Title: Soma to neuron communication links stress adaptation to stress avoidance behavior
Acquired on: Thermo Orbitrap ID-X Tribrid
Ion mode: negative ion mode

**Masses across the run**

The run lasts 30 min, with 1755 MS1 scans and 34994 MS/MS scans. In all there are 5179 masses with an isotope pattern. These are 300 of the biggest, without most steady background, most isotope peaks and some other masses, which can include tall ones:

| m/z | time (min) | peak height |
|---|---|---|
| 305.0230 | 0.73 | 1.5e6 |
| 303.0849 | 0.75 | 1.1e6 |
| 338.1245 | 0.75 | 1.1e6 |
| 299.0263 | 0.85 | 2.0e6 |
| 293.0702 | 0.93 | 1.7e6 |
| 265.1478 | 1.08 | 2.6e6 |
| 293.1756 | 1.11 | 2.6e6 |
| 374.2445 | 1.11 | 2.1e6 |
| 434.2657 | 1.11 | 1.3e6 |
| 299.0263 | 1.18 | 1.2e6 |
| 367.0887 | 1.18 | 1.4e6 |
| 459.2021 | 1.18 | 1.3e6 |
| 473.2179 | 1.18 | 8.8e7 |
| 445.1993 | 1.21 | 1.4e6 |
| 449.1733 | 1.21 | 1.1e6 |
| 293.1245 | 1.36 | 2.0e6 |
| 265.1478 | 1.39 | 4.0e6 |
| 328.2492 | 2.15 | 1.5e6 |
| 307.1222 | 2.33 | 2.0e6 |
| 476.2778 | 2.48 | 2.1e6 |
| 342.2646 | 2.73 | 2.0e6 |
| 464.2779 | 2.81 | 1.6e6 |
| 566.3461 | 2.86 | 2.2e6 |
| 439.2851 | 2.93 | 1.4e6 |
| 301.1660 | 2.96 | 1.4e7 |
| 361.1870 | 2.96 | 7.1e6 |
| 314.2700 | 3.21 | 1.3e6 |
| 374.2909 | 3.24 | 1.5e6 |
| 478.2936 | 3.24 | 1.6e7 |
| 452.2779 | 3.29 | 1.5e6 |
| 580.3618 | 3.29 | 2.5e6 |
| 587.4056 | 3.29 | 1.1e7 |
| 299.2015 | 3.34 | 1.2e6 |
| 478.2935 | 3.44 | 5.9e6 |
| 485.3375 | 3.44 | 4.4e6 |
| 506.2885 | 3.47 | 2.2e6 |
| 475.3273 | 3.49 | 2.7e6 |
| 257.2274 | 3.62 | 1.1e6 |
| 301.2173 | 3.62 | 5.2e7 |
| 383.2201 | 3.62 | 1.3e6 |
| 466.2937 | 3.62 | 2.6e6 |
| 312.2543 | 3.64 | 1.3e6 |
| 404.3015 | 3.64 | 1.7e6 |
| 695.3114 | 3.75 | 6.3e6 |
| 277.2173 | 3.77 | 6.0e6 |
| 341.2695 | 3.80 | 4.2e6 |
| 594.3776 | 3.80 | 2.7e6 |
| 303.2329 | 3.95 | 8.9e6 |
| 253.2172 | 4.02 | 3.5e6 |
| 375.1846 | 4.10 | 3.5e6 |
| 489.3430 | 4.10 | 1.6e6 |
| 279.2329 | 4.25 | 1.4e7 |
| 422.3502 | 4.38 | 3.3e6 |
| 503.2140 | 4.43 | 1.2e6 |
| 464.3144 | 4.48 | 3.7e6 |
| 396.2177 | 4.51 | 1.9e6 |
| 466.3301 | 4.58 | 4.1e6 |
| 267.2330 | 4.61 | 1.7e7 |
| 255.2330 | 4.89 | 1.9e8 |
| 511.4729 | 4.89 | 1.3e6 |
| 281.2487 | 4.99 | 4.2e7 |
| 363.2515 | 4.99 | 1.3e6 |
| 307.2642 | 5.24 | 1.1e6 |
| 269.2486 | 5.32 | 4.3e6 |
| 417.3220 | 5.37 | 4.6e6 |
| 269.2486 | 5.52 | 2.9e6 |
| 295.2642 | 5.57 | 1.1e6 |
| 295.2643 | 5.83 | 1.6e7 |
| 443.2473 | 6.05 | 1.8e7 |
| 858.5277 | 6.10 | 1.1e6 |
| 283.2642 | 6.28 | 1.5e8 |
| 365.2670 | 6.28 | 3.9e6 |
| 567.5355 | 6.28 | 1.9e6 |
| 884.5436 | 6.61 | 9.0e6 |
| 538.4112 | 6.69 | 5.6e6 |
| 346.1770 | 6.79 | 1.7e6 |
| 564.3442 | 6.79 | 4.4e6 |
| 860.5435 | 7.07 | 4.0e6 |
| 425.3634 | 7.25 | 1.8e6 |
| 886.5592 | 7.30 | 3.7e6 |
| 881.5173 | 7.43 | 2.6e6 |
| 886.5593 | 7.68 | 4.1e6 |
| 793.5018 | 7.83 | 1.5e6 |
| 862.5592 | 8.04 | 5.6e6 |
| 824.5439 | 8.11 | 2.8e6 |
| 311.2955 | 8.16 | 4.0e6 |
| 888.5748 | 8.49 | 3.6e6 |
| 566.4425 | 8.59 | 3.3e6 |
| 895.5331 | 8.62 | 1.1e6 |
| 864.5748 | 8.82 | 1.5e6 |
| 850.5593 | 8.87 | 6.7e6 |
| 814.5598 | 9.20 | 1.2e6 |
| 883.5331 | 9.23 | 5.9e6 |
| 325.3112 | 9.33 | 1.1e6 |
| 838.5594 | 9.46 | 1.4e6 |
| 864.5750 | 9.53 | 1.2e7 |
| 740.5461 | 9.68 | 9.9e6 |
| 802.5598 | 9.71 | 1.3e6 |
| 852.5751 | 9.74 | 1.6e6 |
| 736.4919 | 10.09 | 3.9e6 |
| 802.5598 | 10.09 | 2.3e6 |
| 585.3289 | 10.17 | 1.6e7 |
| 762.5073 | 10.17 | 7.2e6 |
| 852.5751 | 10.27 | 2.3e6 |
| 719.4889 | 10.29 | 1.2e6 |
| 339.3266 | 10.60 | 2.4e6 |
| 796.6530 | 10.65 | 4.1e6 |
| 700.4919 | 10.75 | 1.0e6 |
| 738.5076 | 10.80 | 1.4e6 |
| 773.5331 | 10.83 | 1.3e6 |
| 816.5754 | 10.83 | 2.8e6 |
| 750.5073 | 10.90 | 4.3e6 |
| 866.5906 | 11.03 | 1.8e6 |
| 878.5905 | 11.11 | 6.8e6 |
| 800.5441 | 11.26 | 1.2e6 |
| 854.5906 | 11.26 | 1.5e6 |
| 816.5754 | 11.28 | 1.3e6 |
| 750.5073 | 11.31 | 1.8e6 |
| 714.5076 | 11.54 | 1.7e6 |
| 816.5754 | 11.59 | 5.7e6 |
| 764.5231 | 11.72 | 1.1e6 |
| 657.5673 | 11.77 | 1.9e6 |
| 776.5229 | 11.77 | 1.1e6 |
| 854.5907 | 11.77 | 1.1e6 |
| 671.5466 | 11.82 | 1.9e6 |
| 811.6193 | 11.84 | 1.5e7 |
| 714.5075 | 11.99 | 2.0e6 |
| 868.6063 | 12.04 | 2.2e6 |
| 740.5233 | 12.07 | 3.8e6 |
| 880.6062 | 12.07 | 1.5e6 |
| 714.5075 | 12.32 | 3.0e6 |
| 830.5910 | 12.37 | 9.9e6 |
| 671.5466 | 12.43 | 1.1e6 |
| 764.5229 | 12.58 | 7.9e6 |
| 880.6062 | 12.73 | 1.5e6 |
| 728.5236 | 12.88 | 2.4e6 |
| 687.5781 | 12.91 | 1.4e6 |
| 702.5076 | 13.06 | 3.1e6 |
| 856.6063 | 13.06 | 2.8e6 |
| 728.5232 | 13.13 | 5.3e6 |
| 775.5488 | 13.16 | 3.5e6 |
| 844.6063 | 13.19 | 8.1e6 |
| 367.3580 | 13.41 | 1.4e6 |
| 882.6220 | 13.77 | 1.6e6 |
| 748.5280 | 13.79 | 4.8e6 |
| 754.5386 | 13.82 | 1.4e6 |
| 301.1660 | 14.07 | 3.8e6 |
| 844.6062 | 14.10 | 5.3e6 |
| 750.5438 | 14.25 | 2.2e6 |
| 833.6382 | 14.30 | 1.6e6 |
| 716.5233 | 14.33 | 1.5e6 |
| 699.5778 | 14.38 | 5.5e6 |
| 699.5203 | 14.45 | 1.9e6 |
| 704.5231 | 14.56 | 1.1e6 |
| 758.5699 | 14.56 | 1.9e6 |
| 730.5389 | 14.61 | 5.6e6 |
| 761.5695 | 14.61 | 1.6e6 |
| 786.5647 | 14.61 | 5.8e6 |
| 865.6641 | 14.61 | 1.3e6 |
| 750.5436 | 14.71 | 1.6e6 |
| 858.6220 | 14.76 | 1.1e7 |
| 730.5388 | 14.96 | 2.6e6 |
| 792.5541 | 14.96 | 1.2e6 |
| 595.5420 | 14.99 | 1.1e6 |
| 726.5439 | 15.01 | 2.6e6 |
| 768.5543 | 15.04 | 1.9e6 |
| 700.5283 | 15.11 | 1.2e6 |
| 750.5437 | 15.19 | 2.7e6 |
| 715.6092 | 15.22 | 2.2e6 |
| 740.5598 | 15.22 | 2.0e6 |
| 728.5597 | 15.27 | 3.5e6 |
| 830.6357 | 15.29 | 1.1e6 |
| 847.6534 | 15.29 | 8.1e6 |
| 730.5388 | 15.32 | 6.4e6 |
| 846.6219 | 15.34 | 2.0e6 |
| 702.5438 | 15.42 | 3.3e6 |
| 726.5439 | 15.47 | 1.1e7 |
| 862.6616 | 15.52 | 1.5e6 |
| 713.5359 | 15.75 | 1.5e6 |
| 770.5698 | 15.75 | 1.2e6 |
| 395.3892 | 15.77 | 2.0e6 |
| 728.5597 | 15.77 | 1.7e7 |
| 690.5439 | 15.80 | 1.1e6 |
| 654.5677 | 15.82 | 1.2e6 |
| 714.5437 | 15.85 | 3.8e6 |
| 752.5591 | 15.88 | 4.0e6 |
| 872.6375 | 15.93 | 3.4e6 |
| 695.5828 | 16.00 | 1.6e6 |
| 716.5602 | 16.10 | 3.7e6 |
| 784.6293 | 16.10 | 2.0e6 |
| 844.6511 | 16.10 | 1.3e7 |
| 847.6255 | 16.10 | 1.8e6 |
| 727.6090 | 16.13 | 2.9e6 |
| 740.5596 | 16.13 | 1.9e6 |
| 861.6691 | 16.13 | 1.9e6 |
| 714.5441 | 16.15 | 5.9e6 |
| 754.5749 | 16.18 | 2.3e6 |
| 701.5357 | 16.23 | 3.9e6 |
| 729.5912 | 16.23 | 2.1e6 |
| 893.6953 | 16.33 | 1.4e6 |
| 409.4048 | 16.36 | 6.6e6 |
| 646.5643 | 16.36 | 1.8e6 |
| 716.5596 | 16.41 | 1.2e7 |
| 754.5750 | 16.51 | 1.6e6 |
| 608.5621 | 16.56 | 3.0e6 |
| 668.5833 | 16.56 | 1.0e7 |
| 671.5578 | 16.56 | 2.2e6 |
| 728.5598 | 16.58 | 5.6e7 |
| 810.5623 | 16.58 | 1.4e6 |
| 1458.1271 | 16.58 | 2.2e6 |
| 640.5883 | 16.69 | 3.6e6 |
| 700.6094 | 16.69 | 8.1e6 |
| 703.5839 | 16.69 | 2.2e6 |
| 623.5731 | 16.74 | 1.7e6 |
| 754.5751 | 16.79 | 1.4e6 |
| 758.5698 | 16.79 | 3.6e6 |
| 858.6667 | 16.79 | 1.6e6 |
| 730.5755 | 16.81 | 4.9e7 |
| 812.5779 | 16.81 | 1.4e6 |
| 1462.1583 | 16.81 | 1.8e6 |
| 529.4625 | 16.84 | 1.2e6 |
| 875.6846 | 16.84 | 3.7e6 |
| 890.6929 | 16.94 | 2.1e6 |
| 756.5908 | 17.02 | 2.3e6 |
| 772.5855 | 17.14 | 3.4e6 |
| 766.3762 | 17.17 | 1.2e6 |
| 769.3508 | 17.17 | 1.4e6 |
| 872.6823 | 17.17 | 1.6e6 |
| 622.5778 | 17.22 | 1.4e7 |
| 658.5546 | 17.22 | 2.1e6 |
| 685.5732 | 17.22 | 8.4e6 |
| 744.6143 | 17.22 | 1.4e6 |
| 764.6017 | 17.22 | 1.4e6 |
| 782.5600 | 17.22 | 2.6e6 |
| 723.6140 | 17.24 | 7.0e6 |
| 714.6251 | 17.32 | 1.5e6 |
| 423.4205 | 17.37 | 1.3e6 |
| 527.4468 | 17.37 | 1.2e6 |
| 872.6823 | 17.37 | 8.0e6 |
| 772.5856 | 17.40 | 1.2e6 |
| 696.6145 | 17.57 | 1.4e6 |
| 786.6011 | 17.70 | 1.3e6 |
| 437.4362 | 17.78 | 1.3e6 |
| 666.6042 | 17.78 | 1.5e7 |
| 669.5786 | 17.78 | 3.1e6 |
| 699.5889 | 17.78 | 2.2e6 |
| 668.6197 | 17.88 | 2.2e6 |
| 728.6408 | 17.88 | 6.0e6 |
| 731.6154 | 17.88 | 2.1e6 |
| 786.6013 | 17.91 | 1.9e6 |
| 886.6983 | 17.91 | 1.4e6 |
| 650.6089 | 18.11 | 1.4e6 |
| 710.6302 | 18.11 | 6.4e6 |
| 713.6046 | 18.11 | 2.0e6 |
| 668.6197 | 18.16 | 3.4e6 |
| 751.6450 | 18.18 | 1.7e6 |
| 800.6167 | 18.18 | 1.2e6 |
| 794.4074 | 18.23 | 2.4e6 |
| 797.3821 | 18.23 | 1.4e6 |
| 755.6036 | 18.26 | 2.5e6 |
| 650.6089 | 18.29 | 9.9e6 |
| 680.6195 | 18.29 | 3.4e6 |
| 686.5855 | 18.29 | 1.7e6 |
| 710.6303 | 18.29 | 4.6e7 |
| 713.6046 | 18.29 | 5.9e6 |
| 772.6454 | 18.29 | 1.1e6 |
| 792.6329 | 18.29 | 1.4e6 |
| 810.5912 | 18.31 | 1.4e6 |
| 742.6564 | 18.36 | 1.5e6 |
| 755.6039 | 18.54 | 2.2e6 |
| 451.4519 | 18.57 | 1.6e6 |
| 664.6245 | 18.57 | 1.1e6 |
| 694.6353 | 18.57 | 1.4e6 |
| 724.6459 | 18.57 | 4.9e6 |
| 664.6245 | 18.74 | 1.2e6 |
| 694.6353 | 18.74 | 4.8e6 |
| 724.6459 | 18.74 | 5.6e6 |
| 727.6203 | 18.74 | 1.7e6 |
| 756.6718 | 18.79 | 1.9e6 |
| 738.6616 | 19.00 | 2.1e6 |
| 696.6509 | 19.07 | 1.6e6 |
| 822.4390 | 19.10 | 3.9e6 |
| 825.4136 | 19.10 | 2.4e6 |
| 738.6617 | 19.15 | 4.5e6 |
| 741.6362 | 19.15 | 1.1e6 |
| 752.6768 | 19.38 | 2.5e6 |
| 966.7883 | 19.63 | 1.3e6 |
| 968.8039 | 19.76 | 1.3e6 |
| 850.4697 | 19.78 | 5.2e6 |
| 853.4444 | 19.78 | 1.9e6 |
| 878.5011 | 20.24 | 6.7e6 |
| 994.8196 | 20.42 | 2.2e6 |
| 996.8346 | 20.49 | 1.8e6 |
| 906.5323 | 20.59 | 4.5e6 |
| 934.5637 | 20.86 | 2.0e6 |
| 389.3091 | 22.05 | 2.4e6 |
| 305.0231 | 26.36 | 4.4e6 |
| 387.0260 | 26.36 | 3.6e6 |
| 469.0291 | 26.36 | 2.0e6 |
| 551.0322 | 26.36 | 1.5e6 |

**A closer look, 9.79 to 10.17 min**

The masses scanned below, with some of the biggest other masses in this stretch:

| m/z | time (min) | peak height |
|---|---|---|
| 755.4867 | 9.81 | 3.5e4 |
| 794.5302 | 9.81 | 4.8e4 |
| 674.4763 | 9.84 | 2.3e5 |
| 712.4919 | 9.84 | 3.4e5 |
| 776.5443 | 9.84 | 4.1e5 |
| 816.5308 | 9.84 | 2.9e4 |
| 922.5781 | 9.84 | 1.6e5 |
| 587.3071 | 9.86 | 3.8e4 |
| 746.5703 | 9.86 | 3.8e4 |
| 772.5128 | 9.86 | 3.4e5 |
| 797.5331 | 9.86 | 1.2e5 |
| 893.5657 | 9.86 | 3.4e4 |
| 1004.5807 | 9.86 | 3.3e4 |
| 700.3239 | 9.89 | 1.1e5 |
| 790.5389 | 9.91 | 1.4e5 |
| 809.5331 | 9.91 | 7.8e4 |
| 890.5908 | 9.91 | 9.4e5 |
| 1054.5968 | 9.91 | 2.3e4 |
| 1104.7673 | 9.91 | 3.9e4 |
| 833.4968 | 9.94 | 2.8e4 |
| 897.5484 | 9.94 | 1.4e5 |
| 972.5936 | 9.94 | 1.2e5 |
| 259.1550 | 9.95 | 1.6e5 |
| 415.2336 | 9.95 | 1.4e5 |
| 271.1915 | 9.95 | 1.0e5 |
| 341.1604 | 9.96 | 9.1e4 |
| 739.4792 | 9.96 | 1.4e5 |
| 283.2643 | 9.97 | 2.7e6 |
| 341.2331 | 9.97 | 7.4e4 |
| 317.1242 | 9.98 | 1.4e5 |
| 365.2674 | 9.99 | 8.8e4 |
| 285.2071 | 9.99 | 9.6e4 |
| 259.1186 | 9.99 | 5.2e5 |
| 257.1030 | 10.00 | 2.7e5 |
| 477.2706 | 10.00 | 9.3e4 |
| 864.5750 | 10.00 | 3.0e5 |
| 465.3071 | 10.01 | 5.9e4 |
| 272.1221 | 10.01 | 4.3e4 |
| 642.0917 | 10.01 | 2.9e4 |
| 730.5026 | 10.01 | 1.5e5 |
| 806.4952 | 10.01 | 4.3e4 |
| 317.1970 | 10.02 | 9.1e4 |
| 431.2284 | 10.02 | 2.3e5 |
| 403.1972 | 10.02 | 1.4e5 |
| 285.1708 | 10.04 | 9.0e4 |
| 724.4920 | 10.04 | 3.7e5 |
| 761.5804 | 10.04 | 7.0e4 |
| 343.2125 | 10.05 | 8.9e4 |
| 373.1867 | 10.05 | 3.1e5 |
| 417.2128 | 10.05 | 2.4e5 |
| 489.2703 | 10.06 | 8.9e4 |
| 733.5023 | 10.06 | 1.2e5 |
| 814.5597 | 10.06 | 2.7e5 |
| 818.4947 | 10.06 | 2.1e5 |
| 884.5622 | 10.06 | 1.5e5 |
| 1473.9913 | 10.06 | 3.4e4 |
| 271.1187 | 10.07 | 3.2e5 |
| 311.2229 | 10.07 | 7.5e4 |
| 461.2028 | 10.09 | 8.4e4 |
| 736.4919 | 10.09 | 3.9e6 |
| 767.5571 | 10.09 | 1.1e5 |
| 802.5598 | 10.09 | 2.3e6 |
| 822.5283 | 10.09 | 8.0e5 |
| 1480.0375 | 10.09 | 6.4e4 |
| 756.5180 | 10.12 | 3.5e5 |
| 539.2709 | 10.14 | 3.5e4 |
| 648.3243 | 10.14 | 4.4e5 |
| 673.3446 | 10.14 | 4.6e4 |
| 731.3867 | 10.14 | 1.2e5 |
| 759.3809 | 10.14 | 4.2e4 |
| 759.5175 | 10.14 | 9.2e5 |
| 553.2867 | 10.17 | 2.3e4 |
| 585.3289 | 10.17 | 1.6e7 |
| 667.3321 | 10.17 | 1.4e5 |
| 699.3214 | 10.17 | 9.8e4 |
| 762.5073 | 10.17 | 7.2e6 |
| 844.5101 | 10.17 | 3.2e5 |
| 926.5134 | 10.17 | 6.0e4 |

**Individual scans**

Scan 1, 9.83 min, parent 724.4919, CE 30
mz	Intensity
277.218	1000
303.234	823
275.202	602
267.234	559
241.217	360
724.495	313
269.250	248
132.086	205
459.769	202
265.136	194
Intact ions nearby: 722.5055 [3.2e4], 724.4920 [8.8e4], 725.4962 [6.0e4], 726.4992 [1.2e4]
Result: Likely formula C40H72NO8P ([M-H]-, ion C40H71NO8P-). (p = 0.95).
Fragment ions: 241.217 = C15H29O2-; 275.202 = C18H27O2-; 277.218 = C18H29O2-; 303.234 = C20H31O2-; 724.495 = C40H71NO8P- precursor

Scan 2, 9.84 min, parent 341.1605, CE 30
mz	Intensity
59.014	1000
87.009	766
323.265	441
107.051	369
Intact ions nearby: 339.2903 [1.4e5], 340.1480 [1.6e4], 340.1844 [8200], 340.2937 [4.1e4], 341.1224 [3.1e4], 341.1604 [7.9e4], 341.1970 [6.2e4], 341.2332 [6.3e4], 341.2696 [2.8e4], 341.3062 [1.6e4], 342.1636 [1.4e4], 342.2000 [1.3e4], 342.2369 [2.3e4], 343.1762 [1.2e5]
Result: Composition C17H25O7-; not identified further. (p = 0.90).
Fragment ions: 59.014 = C2H3O2-; 87.009 = C3H3O3-; 107.051 = C7H7O-

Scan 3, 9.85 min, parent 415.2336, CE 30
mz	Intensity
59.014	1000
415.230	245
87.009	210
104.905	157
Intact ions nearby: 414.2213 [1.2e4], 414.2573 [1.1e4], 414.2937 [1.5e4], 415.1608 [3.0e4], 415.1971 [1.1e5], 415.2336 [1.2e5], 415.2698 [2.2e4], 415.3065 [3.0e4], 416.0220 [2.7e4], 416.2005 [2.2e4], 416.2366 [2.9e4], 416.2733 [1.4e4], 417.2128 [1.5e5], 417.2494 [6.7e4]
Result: Composition C21H35O8-; not identified further. (p = 0.90).
Fragment ions: 59.014 = C2H3O2-; 87.009 = C3H3O3-; 415.230 = C21H35O8- precursor

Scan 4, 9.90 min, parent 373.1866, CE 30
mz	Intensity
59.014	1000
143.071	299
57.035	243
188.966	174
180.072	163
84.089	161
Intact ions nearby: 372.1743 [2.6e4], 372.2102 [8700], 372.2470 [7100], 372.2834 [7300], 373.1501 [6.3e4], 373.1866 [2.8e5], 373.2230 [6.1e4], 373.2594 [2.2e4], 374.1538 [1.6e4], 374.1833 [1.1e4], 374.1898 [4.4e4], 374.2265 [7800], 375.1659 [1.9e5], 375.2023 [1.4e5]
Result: Composition C18H29O8-; not identified further. (p = 0.97).
Fragment ions: 57.035 = C3H5O-; 59.014 = C2H3O2-; 143.071 = C7H11O3-

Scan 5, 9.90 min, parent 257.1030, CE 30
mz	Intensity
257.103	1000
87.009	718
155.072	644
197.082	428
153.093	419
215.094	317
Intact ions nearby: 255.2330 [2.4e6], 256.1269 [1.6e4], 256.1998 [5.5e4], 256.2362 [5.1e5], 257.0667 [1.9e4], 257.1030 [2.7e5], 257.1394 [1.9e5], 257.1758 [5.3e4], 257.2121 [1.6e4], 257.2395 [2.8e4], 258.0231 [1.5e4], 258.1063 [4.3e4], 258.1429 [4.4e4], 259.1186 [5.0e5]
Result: Composition C12H17O6-; not identified further. (p = 0.99).
Fragment ions: 87.009 = C3H3O3-; 153.093 = C9H13O2-; 155.072 = C8H11O3-; 197.082 = C10H13O4-; 215.094 = C10H15O5-; 257.103 = C12H17O6- precursor

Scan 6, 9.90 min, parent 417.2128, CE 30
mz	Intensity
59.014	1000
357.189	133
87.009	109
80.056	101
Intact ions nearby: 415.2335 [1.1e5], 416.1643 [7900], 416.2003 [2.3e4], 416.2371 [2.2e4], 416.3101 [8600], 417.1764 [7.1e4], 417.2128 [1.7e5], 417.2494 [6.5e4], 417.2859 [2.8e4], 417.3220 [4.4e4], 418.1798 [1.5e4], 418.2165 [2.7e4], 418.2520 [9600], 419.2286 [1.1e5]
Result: Composition C20H33O9-; not identified further. (p = 0.98).
Fragment ions: 59.014 = C2H3O2-; 87.009 = C3H3O3-

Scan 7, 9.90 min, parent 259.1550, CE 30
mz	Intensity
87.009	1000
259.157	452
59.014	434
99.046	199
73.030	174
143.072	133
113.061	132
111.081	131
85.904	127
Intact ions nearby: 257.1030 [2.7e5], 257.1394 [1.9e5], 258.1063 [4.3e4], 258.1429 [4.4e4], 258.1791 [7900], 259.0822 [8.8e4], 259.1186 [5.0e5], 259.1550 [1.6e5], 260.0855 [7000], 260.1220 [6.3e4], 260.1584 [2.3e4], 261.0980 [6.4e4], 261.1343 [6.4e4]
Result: Composition C13H23O5-; not identified further. (p = 1.00).
Fragment ions: 59.014 = C2H3O2-; 73.030 = C3H5O2-; 87.009 = C3H3O3-; 99.046 = C5H7O2-; 111.081 = C7H11O-; 113.061 = C6H9O2-; 143.072 = C7H11O3-; 259.157 = C13H23O5- precursor

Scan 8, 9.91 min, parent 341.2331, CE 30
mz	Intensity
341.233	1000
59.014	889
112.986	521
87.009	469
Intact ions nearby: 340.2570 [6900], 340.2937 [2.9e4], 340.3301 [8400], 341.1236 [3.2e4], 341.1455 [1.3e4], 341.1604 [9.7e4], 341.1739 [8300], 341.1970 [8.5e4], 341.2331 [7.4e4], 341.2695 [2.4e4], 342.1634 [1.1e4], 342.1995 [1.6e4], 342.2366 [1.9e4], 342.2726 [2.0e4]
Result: Composition C19H33O5-; not identified further. (p = 0.94).
Fragment ions: 59.014 = C2H3O2-; 87.009 = C3H3O3-; 341.233 = C19H33O5- precursor

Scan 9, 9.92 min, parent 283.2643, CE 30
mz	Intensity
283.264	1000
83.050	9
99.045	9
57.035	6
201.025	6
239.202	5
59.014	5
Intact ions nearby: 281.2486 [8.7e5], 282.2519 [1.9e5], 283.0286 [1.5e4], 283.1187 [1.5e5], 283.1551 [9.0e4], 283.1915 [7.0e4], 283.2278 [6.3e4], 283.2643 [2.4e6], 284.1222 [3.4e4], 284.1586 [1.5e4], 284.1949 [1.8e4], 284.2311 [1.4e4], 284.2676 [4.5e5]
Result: Composition C18H35O2-; not identified further. (p = 1.00). Likely class: Fatty Acyls. Possibly formed in the source.
Fragment ions: 57.035 = C3H5O-; 59.014 = C2H3O2-; 83.050 = C5H7O-; 99.045 = C5H7O2-; 239.202 = C15H27O2-; 283.264 = C18H35O2- precursor

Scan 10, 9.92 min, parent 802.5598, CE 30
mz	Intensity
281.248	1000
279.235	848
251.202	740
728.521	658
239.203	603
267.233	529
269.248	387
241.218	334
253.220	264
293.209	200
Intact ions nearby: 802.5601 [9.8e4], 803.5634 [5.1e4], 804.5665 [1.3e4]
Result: phosphatidylcholine; PC 33:2; C41H78NO8P; [M+CH3COO]-.
Fragment ions: 239.203 = C15H27O2-; 241.218 = C15H29O2-; 251.202 = C16H27O2-; 267.233 = C17H31O2-; 269.248 = C17H33O2-; 281.248 = C18H33O2-

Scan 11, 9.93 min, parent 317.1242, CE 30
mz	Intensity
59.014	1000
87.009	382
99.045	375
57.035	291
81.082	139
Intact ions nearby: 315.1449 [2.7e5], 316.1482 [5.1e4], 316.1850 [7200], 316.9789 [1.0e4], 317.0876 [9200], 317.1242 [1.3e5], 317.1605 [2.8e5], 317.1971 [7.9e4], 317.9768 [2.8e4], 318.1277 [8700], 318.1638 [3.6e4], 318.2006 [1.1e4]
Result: Composition C14H21O8-; not identified further. (p = 0.95).
Fragment ions: 57.035 = C3H5O-; 59.014 = C2H3O2-; 87.009 = C3H3O3-; 99.045 = C5H7O2-

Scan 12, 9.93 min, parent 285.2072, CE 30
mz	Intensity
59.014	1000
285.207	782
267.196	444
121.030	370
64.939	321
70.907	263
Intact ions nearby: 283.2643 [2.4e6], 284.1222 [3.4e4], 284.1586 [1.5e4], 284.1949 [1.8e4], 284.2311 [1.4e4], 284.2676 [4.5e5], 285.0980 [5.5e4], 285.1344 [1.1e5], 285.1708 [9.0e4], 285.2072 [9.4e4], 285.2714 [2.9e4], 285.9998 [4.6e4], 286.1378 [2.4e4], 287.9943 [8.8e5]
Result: Composition C16H29O4-; not identified further. (p = 0.96).
Fragment ions: 59.014 = C2H3O2-; 121.030 = C7H5O2-; 267.196 = C16H27O3-; 285.207 = C16H29O4- precursor

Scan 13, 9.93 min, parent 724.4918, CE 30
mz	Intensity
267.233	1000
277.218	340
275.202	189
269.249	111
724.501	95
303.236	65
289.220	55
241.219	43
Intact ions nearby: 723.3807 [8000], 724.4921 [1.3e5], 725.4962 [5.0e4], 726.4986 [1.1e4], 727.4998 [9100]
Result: Likely formula C40H72NO8P ([M-H]-, ion C40H71NO8P-). (p = 0.99). Likely class: Glycerophospholipids.
Fragment ions: 267.233 = C17H31O2-; 269.249 = C17H33O2-; 275.202 = C18H27O2-; 277.218 = C18H29O2-; 724.501 = C40H71NO8P- precursor

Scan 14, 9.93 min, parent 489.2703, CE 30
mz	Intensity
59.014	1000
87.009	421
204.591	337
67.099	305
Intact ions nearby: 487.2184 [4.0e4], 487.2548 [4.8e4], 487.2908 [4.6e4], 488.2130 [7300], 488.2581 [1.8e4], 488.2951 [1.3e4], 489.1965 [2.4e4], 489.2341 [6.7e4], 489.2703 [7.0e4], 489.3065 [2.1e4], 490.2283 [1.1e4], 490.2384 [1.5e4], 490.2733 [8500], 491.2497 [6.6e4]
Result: Best ion formula, uncertain: C24H41O10-. This ion alone may not settle the call. (p = 0.70) The spectrum may be mixed.
Fragment ions: 59.014 = C2H3O2-; 87.009 = C3H3O3-

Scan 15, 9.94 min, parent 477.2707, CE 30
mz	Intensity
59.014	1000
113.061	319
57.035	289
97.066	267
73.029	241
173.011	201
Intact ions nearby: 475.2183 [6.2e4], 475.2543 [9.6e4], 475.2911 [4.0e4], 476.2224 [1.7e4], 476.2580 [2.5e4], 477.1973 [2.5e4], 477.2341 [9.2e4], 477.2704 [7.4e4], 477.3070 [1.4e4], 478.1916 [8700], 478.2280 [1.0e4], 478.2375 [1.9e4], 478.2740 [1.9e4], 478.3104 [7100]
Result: Best ion formula, uncertain: C23H41O10-. This ion alone may not settle the call. (p = 0.59) The spectrum may be mixed.
Fragment ions: 57.035 = C3H5O-; 59.014 = C2H3O2-; 73.029 = C3H5O2-; 97.066 = C6H9O-; 113.061 = C6H9O2-

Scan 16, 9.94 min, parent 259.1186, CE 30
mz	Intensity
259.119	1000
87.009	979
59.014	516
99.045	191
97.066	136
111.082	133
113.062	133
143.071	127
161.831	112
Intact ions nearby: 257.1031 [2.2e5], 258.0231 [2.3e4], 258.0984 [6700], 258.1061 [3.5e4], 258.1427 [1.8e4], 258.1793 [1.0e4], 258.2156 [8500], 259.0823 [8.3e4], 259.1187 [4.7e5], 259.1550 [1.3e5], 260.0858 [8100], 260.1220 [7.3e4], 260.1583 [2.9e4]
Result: Composition C12H19O6-; not identified further. (p = 1.00).
Fragment ions: 59.014 = C2H3O2-; 87.009 = C3H3O3-; 97.066 = C6H9O-; 99.045 = C5H7O2-; 111.082 = C7H11O-; 143.071 = C7H11O3-; 259.119 = C12H19O6- precursor

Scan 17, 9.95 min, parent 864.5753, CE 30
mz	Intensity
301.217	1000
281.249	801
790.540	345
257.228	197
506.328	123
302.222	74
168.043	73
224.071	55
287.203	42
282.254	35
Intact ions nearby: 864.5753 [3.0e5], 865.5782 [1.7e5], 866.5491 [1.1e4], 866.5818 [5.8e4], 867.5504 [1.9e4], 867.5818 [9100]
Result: Fragments are those of a phosphatidylcholine. Mass fits PC 18:1_20:5, C46H80NO8P, as [M+CH3COO]-.
Fragment ions: 168.043 = C4H11NO4P-; 257.228 = C19H29-; 281.249 = C18H33O2-; 301.217 = C20H29O2-; 790.540 = C45H77NO8P-

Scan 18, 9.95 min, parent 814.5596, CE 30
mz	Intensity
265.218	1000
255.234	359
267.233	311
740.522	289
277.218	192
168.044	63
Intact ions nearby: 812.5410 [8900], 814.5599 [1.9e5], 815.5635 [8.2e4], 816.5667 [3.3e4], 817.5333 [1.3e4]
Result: PC 34:3, C42H78NO8P, [M+CH3COO]-; phosphatidylcholine by its class-specific fragments. Only the total of carbons and double bonds is known.
Fragment ions: 168.044 = C4H11NO4P-; 255.234 = C16H31O2-; 265.218 = C17H29O2-; 267.233 = C17H31O2-; 277.218 = C18H29O2-; 740.522 = C41H75NO8P-

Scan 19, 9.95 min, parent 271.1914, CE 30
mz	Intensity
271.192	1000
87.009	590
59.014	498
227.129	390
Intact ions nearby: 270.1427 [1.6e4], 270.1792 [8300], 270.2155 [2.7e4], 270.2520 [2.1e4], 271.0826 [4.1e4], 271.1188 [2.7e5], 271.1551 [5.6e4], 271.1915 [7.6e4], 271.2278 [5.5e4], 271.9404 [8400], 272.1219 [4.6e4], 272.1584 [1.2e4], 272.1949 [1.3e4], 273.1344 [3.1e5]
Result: Composition C15H27O4-; not identified further. (p = 1.00).
Fragment ions: 59.014 = C2H3O2-; 87.009 = C3H3O3-; 227.129 = C12H19O4-; 271.192 = C15H27O4- precursor

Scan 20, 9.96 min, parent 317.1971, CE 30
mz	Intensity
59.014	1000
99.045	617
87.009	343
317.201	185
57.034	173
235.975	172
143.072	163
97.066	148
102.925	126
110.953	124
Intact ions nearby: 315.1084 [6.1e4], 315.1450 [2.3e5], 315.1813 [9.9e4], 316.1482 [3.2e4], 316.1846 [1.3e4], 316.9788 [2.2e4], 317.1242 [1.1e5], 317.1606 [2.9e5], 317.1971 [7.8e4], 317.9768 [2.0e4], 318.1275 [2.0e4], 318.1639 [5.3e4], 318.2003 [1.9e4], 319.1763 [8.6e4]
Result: Composition C16H29O6-; not identified further. (p = 0.98).
Fragment ions: 57.034 = C3H5O-; 59.014 = C2H3O2-; 87.009 = C3H3O3-; 97.066 = C6H9O-; 99.045 = C5H7O2-; 143.072 = C7H11O3-; 317.201 = C16H29O6- precursor

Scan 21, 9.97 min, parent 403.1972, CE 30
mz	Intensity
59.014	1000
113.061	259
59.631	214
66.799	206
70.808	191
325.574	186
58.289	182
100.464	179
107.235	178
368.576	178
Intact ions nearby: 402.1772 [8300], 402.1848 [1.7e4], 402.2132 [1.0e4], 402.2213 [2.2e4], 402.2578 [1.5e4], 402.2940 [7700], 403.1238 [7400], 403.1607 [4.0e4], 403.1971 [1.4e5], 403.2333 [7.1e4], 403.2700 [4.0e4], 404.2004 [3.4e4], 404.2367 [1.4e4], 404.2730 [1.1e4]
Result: Best ion formula, uncertain: C19H31O9-. Some main peaks are unassigned, so the spectrum may be mixed. The spectrum may be mixed.

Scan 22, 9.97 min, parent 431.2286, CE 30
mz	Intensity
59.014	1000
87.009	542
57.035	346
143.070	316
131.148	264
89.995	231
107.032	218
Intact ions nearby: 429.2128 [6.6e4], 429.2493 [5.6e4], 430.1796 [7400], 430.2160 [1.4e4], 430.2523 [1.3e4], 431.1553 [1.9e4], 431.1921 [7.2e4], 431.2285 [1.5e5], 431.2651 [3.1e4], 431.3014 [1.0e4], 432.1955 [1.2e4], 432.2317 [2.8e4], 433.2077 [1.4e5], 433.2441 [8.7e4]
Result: Composition C21H35O9-; not identified further. (p = 0.96).
Fragment ions: 57.035 = C3H5O-; 59.014 = C2H3O2-; 87.009 = C3H3O3-

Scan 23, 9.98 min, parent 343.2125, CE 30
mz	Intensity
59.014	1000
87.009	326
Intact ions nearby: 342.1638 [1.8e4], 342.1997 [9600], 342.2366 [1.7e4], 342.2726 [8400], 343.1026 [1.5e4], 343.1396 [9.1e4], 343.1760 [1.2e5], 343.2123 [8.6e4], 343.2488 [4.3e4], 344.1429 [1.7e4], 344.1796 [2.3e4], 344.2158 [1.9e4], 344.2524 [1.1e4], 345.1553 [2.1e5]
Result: Composition C18H31O6-; not identified further. (p = 0.98).
Fragment ions: 59.014 = C2H3O2-; 87.009 = C3H3O3-

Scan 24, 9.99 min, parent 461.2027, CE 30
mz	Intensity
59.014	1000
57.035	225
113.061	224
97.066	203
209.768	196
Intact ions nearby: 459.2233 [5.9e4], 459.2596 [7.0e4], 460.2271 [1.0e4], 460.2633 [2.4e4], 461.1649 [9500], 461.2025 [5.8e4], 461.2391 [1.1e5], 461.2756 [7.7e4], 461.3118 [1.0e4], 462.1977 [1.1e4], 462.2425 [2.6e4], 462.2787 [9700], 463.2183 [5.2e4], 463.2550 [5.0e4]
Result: Composition C21H33O11-; not identified further. (p = 0.90).
Fragment ions: 57.035 = C3H5O-; 59.014 = C2H3O2-; 97.066 = C6H9O-; 113.061 = C6H9O2-

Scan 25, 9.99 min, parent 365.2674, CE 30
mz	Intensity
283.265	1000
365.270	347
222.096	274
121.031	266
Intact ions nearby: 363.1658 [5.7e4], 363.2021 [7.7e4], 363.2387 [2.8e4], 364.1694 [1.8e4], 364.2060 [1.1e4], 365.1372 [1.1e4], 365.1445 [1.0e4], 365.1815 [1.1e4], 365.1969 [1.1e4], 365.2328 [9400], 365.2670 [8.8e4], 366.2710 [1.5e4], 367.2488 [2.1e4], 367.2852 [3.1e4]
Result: Best ion formula, uncertain: C20H38NaO4-. This ion alone may not settle the call. (p = 0.69).
Fragment ions: 283.265 = C18H35O2-; 365.270 = C20H38NaO4- precursor

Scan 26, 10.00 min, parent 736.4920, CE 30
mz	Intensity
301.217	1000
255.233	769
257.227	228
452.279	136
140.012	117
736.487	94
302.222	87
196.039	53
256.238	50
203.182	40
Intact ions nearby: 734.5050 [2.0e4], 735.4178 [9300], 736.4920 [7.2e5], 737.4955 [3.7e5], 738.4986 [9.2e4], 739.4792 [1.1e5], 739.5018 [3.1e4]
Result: [M-H]- of PE 16:0_20:5, C41H72NO8P (rule-based lipid annotation).
Fragment ions: 140.012 = C2H7NO4P-; 196.039 = C5H11NO5P-; 255.233 = C16H31O2-; 257.227 = C19H29-; 301.217 = C20H29O2-; 452.279 = C21H43NO7P-; 736.487 = C41H71NO8P- precursor

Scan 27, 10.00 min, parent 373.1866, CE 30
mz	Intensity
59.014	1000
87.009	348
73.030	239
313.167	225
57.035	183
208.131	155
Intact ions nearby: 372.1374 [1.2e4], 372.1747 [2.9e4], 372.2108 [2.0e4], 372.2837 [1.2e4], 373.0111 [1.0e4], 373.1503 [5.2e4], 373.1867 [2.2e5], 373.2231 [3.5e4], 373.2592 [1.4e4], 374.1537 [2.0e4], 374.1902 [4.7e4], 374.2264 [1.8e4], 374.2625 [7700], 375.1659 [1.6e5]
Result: Composition C18H29O8-; not identified further. (p = 0.98).
Fragment ions: 57.035 = C3H5O-; 59.014 = C2H3O2-; 73.030 = C3H5O2-; 87.009 = C3H3O3-

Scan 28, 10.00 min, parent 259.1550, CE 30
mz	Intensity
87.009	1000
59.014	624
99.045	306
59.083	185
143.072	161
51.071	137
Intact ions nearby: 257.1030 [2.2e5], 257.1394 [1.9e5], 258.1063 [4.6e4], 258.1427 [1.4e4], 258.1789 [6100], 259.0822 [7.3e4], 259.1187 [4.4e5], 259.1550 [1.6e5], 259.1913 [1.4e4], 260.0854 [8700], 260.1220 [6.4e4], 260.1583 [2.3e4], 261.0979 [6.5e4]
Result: Composition C13H23O5-; not identified further. (p = 1.00).
Fragment ions: 59.014 = C2H3O2-; 87.009 = C3H3O3-; 99.045 = C5H7O2-; 143.072 = C7H11O3-

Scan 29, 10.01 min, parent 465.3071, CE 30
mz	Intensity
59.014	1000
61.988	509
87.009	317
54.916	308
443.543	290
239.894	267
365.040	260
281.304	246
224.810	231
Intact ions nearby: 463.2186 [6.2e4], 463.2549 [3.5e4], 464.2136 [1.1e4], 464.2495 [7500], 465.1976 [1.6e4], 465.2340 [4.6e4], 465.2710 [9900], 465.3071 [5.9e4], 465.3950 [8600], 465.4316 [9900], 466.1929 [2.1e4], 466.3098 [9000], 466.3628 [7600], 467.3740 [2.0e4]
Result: Tentative formulas, best first: C24H41N4O5- 0.11. The spectrum may be mixed.

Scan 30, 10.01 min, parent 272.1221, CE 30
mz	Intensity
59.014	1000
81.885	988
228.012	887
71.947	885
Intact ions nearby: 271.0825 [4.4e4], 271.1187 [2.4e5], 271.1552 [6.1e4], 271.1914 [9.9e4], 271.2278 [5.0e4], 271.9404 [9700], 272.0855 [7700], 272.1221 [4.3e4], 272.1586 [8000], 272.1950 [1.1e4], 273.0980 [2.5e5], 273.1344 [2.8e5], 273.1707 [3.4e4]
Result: Composition C13H19O6-; not identified further. The selected precursor is its M+1 isotope peak.

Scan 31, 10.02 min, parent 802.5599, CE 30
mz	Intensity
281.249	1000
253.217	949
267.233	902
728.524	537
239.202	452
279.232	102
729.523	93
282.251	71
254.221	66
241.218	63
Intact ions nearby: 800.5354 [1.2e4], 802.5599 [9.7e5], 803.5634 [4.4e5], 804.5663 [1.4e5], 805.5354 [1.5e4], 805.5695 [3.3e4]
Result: Fragments are those of a phosphatidylcholine. Mass fits PC 33:2, C41H78NO8P, as [M+CH3COO]-.
Fragment ions: 239.202 = C15H27O2-; 241.218 = C15H29O2-; 253.217 = C16H29O2-; 267.233 = C17H31O2-; 279.232 = C18H31O2-; 281.249 = C18H33O2-; 728.524 = C40H75NO8P-

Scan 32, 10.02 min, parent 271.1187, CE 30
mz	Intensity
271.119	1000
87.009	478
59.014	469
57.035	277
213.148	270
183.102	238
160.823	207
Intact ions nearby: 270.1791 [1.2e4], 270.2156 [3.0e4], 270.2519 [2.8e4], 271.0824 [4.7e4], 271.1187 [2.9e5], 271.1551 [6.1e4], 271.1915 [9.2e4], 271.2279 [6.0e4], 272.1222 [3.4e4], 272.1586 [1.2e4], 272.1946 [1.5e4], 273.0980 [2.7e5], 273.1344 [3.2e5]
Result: Best ion formula, uncertain: C13H19O6-. (p = 0.62).
Fragment ions: 57.035 = C3H5O-; 59.014 = C2H3O2-; 87.009 = C3H3O3-; 183.102 = C10H15O3-; 271.119 = C13H19O6- precursor

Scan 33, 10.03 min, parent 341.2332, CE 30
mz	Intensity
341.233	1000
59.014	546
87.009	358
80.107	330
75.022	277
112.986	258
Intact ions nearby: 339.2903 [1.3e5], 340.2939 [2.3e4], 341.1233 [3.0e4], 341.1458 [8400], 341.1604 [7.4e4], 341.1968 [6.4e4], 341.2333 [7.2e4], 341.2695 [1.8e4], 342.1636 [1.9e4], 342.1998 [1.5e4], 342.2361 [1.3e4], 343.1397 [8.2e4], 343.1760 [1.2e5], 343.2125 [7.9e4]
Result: Composition C19H33O5-; not identified further. (p = 0.90).
Fragment ions: 59.014 = C2H3O2-; 87.009 = C3H3O3-; 341.233 = C19H33O5- precursor

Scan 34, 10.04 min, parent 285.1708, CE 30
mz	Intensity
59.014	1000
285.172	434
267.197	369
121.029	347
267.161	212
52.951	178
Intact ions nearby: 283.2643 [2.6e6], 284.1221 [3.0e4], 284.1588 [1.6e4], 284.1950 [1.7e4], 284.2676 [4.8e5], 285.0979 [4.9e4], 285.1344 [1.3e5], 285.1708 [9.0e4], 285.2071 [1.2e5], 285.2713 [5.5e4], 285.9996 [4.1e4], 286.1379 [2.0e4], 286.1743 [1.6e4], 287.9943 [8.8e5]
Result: Composition C15H25O5-; not identified further. (p = 0.90).
Fragment ions: 59.014 = C2H3O2-; 121.029 = C7H5O2-; 285.172 = C15H25O5- precursor

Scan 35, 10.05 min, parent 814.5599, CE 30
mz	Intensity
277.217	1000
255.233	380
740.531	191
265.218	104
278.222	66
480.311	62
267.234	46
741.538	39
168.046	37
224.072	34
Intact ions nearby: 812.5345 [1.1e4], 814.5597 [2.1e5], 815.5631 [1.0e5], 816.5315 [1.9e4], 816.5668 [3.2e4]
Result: Likely formula C42H78NO8P ([M+CH3COO]-, ion C44H81NO10P-). (p = 0.99). Likely class: Glycerophospholipids.
Fragment ions: 255.233 = C16H31O2-; 265.218 = C17H29O2-; 267.234 = C17H31O2-; 277.217 = C18H29O2-

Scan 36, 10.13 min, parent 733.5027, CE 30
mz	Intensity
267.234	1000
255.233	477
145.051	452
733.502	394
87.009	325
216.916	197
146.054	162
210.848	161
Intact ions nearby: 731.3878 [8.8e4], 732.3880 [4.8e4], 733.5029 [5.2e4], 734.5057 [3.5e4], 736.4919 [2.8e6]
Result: Likely formula C39H75O10P ([M-H]-, ion C39H74O10P-). (p = 0.89).
Fragment ions: 87.009 = C3H3O3-; 145.051 = C6H9O4-; 255.233 = C16H31O2-; 267.234 = C17H31O2-; 733.502 = C39H74O10P- precursor

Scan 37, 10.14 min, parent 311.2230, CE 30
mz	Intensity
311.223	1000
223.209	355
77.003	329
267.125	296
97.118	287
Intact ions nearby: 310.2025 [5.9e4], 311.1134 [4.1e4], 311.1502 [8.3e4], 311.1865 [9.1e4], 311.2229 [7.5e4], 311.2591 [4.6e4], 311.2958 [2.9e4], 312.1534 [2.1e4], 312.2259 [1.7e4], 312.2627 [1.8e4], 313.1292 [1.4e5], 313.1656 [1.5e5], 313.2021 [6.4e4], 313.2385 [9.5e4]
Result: Composition C18H31O4-; not identified further. This scan alone may not settle the call. The spectrum may be mixed.

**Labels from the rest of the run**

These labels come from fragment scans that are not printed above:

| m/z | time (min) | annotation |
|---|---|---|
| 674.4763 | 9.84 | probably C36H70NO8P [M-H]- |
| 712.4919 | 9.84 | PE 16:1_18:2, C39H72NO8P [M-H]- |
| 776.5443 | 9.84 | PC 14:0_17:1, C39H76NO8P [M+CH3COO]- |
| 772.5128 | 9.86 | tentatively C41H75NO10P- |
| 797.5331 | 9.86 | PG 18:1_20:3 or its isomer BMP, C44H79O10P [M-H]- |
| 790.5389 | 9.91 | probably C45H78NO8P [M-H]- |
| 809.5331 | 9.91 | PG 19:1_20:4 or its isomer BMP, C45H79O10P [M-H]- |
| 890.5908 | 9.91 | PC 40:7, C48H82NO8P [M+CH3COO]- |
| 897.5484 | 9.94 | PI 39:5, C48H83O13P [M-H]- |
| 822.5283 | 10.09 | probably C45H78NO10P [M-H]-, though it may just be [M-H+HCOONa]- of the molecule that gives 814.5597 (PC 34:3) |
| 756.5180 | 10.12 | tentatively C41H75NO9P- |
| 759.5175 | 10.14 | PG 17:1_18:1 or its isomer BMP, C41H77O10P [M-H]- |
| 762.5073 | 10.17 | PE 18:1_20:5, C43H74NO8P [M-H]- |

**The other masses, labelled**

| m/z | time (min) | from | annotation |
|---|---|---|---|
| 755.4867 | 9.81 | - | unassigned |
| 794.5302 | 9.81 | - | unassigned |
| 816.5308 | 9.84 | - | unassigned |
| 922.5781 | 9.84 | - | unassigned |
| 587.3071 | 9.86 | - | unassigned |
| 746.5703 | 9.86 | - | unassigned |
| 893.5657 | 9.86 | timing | probably [M+NO3]- of the molecule that gives 890.5908 (PC 40:7) |
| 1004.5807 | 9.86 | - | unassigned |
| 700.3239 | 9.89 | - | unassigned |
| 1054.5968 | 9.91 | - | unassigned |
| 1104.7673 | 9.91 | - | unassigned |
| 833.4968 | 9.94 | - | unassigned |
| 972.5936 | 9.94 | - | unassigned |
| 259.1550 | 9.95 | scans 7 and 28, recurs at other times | C13H23O5- (perhaps background, or a peak's tail) |
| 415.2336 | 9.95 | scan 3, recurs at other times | C21H35O8- (perhaps background, or a peak's tail) |
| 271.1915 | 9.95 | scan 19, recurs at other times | C15H27O4- (perhaps background, or a peak's tail) |
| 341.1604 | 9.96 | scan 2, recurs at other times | C17H25O7- (perhaps background, or a peak's tail) |
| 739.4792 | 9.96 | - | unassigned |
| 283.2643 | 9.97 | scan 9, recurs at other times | C18H35O2- (perhaps background, or a peak's tail) |
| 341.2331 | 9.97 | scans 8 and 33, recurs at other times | C19H33O5- (perhaps background, or a peak's tail) |
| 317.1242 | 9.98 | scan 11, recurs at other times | C14H21O8- (perhaps background, or a peak's tail) |
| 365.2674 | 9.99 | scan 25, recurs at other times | tentatively C20H38NaO4- (perhaps background, or a peak's tail) |
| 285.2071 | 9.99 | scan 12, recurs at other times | C16H29O4- (perhaps background, or a peak's tail) |
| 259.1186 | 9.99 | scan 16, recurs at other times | C12H19O6- (perhaps background, or a peak's tail) |
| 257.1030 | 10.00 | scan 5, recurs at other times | C12H17O6- (perhaps background, or a peak's tail) |
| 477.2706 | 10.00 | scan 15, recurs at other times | tentatively C23H41O10- (the spectrum may be mixed) (perhaps background, or a peak's tail) |
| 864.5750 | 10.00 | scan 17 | PC 18:1_20:5, C46H80NO8P [M+CH3COO]- |
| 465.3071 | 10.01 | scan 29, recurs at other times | unassigned (perhaps background, or a peak's tail) |
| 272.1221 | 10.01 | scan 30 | perhaps an isotope peak of C13H19O6- |
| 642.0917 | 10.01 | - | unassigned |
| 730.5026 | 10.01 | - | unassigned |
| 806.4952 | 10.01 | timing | probably [M-H+CH3COONa]- of the molecule that gives 724.4920 (C40H72NO8P) |
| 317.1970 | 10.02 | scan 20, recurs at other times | C16H29O6- (perhaps background, or a peak's tail) |
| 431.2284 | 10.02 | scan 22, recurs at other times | C21H35O9- (perhaps background, or a peak's tail) |
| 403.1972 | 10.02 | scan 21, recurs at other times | tentatively C19H31O9- (the spectrum may be mixed) (perhaps background, or a peak's tail) |
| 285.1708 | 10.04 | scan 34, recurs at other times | C15H25O5- (perhaps background, or a peak's tail) |
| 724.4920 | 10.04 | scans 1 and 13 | probably C40H72NO8P [M-H]- |
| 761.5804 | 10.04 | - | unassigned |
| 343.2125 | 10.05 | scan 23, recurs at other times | C18H31O6- (perhaps background, or a peak's tail) |
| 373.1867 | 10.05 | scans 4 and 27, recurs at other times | C18H29O8- (perhaps background, or a peak's tail) |
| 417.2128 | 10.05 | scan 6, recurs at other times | C20H33O9- (perhaps background, or a peak's tail) |
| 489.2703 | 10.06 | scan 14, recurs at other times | tentatively C24H41O10- (the spectrum may be mixed) (perhaps background, or a peak's tail) |
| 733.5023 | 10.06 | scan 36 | probably C39H75O10P [M-H]- |
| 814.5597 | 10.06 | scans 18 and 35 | PC 34:3, C42H78NO8P [M+CH3COO]- |
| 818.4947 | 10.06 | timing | probably [M-H+CH3COONa]- of the molecule that gives 736.4919 (PE 16:0_20:5) |
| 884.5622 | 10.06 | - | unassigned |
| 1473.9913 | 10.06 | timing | probably [2M-H]- of the molecule that gives 736.4919 (PE 16:0_20:5) |
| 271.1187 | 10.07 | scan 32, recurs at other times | tentatively C13H19O6- (perhaps background, or a peak's tail) |
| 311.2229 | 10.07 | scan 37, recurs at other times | probably C18H31O4- (the spectrum may be mixed) (perhaps background, or a peak's tail) |
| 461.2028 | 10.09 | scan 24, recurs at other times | C21H33O11- (perhaps background, or a peak's tail) |
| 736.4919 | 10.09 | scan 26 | PE 16:0_20:5, C41H72NO8P [M-H]- |
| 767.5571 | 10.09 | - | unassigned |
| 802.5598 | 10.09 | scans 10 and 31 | PC 33:2, C41H78NO8P [M+CH3COO]- |
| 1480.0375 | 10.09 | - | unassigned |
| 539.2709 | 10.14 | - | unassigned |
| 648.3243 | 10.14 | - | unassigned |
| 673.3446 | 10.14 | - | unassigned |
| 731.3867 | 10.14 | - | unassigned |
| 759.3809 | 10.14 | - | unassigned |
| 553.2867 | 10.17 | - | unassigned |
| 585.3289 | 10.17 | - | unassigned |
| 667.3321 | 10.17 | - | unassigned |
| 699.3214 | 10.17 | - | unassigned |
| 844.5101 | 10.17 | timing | probably [M-H+CH3COONa]- of the molecule that gives 762.5073 (PE 18:1_20:5) |
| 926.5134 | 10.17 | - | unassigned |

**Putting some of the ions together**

- At 9.91 min, 2 masses probably come from one molecule, PC 40:7 (C48H82NO8P): 890.5908 [M+CH3COO]- and 893.5657 [M+NO3]-.
- At 10.04 min, 2 masses probably come from one molecule, C40H72NO8P: 724.4920 [M-H]- and 806.4952 [M-H+CH3COONa]-.
- At 10.09 min, 3 masses probably come from one molecule, PE 16:0_20:5 (C41H72NO8P): 736.4919 [M-H]-, 818.4947 [M-H+CH3COONa]- and 1473.9913 [2M-H]-.
- At 10.17 min, 2 masses probably come from one molecule, PE 18:1_20:5 (C43H74NO8P): 762.5073 [M-H]- and 844.5101 [M-H+CH3COONa]-.